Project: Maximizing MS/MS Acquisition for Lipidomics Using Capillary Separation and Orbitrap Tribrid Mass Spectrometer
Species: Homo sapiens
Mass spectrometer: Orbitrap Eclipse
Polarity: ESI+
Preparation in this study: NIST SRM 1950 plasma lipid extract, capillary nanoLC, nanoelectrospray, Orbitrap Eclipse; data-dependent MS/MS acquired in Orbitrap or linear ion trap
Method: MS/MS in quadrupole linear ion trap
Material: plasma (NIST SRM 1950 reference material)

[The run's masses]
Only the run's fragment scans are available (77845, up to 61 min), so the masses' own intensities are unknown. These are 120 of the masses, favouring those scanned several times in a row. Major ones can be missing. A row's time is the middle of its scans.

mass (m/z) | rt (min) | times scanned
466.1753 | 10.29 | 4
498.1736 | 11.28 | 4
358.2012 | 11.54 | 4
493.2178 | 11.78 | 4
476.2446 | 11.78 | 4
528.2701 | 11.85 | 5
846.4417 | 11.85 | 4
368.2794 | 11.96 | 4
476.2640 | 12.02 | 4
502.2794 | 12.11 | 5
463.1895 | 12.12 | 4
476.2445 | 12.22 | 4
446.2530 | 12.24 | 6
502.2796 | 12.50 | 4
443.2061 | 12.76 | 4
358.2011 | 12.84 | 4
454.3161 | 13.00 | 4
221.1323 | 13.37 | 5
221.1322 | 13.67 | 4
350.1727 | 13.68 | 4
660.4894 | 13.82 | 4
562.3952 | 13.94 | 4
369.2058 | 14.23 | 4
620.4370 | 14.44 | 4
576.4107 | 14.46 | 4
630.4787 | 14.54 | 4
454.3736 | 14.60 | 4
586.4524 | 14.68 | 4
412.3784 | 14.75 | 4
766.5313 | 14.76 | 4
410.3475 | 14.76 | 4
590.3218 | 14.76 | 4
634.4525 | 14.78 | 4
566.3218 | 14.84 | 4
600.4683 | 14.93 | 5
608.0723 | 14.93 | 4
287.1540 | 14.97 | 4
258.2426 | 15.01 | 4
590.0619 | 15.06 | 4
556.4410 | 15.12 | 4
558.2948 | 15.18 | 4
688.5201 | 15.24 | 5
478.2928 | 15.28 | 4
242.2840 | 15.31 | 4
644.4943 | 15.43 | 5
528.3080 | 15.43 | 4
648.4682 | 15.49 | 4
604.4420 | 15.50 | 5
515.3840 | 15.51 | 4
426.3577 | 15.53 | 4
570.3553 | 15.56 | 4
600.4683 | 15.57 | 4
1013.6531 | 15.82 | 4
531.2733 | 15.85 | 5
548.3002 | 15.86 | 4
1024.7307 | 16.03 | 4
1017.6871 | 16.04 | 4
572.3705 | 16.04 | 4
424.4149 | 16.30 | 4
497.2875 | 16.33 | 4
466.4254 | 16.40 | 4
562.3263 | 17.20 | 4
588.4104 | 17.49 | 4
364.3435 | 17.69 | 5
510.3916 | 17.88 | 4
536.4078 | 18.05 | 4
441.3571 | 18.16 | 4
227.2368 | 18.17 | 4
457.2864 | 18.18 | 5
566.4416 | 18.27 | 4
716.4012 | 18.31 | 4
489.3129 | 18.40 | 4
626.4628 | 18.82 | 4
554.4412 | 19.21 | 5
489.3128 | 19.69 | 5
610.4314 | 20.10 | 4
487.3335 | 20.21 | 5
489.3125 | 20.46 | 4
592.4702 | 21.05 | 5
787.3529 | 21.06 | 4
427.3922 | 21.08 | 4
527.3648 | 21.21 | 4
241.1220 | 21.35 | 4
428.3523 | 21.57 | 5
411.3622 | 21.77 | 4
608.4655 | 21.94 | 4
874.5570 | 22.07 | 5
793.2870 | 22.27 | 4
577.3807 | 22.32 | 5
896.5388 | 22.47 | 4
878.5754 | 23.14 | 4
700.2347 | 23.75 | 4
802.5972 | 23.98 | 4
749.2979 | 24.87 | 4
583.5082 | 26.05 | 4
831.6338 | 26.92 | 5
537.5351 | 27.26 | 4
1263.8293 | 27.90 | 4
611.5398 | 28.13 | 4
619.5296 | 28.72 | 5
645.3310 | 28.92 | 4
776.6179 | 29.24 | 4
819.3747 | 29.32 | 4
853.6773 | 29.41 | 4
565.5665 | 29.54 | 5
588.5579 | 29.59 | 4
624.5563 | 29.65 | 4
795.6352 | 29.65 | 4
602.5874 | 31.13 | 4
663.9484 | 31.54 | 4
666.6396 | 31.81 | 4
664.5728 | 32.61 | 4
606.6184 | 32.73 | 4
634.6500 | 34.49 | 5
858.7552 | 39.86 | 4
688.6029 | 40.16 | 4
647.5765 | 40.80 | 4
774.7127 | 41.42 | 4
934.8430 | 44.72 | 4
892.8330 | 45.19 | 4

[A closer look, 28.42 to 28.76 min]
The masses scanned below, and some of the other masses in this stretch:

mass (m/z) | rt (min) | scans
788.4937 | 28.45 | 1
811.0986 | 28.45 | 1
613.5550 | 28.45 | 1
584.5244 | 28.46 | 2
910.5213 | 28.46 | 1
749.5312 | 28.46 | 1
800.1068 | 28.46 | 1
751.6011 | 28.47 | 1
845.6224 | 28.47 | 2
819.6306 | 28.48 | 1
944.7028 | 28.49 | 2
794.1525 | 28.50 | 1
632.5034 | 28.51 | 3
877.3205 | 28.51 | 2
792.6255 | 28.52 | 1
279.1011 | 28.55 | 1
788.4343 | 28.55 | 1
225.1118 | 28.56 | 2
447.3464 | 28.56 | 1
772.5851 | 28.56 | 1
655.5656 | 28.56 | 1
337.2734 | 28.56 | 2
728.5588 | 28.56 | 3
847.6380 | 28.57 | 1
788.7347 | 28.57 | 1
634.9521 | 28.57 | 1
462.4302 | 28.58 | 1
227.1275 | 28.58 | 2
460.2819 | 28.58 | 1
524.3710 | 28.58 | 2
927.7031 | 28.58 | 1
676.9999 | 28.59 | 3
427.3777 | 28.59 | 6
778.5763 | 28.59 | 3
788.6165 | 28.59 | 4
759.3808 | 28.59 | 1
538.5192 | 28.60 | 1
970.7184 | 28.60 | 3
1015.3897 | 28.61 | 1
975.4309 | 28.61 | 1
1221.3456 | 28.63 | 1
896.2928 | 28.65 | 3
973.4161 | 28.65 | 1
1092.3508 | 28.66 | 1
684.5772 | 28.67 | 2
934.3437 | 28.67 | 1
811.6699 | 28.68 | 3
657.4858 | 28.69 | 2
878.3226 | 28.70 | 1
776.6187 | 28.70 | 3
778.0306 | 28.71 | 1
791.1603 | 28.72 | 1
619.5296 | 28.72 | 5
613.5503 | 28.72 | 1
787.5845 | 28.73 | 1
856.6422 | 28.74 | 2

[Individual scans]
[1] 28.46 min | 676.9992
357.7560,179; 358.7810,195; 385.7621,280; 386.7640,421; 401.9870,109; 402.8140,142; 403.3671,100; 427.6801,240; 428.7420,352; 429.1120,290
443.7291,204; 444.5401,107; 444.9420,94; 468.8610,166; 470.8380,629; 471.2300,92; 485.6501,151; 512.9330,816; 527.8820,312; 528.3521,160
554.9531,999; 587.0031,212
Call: Reads as inorganic or metal-containing ion.

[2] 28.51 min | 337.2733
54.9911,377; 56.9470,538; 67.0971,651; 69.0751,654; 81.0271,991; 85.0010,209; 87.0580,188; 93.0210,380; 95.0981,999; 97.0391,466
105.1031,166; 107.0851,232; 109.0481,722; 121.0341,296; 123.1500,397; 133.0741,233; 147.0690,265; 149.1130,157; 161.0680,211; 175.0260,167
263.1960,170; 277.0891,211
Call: Tentative composition C21H37O3+. This scan alone may not settle the call. Some main peaks are unassigned, so the spectrum may be mixed.

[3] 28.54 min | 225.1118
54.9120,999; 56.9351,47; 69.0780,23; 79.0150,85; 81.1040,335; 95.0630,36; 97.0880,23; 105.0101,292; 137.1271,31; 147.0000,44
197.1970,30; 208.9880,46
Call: Ion formula C12H17O4+; adduct and structure open. This scan alone may not settle the call.

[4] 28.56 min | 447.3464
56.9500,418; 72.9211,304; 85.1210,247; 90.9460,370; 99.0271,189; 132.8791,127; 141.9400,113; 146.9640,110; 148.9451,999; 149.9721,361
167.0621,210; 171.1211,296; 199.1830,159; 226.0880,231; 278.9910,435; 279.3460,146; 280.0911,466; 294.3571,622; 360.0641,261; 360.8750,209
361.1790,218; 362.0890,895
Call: Tentative composition C28H47O4+. Some main peaks are unassigned, so the spectrum may be mixed.

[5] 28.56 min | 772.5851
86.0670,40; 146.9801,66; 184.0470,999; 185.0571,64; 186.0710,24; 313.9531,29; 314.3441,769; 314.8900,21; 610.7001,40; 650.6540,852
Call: Tentative composition C43H83NO8P+. Some main peaks are unassigned, so the spectrum may be mixed.

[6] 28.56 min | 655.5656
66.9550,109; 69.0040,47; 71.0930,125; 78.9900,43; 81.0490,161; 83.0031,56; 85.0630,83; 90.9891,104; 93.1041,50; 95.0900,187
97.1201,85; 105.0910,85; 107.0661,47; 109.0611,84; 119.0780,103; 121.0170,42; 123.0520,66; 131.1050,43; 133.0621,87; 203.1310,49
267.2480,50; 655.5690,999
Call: No formula scored well. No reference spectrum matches.

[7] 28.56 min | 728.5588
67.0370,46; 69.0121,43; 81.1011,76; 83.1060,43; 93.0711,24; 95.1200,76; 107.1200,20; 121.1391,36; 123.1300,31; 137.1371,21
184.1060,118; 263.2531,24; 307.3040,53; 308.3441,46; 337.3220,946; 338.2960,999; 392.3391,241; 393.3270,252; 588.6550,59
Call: Ion formula C41H79NO7P+; adduct and structure open. This scan alone may not settle the call.

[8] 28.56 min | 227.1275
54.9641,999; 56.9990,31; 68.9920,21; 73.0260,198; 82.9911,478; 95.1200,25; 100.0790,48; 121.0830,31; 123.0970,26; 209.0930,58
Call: Ion formula C12H19O4+; adduct and structure open. This scan alone may not settle the call. Some main peaks are unassigned, so the spectrum may be mixed.

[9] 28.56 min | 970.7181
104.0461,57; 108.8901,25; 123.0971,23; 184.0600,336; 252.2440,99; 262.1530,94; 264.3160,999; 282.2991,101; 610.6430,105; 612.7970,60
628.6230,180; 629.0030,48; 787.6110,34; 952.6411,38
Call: Ion formula C54H100NO13+; adduct and structure open. This scan alone may not settle the call. Some main peaks are unassigned, so the spectrum may be mixed.

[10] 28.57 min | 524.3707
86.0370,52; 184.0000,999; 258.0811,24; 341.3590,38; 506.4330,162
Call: Tentative composition C26H55NO7P+.
Peaks:
- m/z 184.0000 C3H7NO6P+

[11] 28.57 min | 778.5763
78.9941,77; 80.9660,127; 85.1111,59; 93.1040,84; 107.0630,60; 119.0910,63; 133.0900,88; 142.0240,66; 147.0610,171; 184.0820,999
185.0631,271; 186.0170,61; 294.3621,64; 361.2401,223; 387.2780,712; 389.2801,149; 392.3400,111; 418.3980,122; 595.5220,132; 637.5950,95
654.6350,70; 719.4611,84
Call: Ion formula C45H81NO7P+; adduct and structure open. This scan alone may not settle the call.

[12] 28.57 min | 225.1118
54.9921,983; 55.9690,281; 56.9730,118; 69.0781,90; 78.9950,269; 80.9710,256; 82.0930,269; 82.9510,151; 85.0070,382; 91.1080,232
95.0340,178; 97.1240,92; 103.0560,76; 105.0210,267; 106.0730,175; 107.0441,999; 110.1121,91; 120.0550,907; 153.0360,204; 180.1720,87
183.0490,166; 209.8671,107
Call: Tentative composition C12H17O4+. This scan alone may not settle the call. Some main peaks are unassigned, so the spectrum may be mixed.

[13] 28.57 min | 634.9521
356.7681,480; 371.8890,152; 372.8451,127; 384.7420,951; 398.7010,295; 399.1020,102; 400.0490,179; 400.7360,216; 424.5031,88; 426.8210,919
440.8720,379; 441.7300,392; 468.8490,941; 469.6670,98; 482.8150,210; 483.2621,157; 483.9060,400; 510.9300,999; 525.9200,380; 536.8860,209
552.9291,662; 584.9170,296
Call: Reads as inorganic or metal-containing ion.

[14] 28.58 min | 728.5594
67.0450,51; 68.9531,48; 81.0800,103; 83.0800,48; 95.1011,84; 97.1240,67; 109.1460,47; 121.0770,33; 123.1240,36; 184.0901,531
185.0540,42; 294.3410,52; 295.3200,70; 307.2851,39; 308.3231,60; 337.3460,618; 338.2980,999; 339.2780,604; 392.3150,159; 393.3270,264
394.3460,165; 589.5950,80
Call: Ion formula C41H79NO7P+; adduct and structure open. This scan alone may not settle the call.

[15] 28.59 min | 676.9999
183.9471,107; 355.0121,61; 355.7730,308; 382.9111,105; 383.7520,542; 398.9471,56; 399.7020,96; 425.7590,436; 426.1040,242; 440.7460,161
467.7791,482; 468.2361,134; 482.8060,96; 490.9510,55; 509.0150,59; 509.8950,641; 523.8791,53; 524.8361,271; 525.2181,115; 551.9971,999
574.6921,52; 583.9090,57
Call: Reads as inorganic or metal-containing ion.

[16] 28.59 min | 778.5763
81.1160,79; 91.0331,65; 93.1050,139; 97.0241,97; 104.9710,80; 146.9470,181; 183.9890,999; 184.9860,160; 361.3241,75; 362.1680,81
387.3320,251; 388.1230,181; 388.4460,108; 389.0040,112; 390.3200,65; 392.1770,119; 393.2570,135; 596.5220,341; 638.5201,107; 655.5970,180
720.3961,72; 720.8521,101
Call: Ion formula C45H81NO7P+; adduct and structure open. This scan alone may not settle the call.

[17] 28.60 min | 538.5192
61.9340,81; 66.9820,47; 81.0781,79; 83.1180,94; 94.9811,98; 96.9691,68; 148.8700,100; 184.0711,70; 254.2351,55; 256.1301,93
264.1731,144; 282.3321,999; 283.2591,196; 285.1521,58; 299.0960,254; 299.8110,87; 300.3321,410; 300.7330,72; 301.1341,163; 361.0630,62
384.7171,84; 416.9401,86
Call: Tentative composition C34H68NO3+. Some main peaks are unassigned, so the spectrum may be mixed.

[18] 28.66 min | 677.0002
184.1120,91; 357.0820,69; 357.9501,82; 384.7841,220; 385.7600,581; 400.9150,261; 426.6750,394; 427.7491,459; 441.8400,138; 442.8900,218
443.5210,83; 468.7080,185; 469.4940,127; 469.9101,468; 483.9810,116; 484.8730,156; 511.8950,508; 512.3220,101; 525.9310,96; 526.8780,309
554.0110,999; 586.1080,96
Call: Reads as inorganic or metal-containing ion.

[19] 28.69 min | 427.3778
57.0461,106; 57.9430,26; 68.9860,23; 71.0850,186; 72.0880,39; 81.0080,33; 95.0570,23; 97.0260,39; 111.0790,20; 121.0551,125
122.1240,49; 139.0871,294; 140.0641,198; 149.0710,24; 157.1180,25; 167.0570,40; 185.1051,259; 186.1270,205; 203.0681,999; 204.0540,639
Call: Ion formula C26H51O4+; adduct and structure open. This scan alone may not settle the call. Some main peaks are unassigned, so the spectrum may be mixed.

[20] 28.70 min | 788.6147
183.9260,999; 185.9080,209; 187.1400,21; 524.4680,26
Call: Tentative composition C44H87NO8P+. This scan alone may not settle the call. Some main peaks are unassigned, so the spectrum may be mixed.

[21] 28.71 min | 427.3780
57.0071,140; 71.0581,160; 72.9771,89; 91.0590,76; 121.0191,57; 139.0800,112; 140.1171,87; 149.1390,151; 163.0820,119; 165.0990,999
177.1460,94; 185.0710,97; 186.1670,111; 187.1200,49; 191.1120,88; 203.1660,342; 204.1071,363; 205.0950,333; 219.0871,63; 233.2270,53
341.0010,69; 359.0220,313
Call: Ion formula C26H51O4+; adduct and structure open. This scan alone may not settle the call. Some main peaks are unassigned, so the spectrum may be mixed.

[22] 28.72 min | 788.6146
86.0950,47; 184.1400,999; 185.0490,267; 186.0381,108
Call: Tentative composition C44H87NO8P+. This scan alone may not settle the call. Some main peaks are unassigned, so the spectrum may be mixed.

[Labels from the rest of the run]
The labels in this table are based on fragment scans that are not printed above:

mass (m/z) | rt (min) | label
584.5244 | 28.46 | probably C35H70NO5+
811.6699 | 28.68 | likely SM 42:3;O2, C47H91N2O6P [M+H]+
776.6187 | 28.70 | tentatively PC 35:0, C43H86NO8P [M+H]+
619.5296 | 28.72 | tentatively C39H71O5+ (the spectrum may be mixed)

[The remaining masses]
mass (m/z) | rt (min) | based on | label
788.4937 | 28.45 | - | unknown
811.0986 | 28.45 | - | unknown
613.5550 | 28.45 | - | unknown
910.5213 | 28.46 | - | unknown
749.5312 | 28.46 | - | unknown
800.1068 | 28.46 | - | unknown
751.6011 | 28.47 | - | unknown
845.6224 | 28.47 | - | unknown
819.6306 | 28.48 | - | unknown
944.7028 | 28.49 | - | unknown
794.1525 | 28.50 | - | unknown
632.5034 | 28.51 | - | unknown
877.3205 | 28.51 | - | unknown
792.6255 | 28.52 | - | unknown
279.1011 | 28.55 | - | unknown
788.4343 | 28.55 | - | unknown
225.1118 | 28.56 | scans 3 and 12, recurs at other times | probably C12H17O4+ (perhaps background, or a peak's tail)
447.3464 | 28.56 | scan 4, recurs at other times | tentatively C28H47O4+ (the spectrum may be mixed) (perhaps background, or a peak's tail)
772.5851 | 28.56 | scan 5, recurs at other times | tentatively C43H83NO8P+ (the spectrum may be mixed) (perhaps background, or a peak's tail)
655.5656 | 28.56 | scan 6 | unknown
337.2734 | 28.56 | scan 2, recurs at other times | tentatively C21H37O3+ (the spectrum may be mixed) (perhaps background, or a peak's tail)
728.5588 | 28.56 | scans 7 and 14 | probably C41H79NO7P+
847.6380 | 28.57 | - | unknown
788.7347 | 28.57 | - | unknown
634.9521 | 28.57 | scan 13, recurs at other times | probably an inorganic or metal-containing ion (perhaps background, or a peak's tail)
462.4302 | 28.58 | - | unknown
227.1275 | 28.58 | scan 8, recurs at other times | probably C12H19O4+ (the spectrum may be mixed) (perhaps background, or a peak's tail)
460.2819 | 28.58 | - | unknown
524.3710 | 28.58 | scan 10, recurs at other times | tentatively C26H55NO7P+ (perhaps background, or a peak's tail)
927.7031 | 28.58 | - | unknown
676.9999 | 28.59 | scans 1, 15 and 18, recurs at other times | probably an inorganic or metal-containing ion (perhaps background, or a peak's tail)
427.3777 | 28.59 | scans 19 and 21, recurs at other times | probably C26H51O4+ (the spectrum may be mixed) (perhaps background, or a peak's tail)
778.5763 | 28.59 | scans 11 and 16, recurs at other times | probably C45H81NO7P+ (perhaps background, or a peak's tail)
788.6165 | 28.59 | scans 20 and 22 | tentatively C44H87NO8P+ (the spectrum may be mixed)
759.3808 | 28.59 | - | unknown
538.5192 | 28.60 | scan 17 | tentatively C34H68NO3+ (the spectrum may be mixed)
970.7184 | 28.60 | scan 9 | probably C54H100NO13+ (the spectrum may be mixed)
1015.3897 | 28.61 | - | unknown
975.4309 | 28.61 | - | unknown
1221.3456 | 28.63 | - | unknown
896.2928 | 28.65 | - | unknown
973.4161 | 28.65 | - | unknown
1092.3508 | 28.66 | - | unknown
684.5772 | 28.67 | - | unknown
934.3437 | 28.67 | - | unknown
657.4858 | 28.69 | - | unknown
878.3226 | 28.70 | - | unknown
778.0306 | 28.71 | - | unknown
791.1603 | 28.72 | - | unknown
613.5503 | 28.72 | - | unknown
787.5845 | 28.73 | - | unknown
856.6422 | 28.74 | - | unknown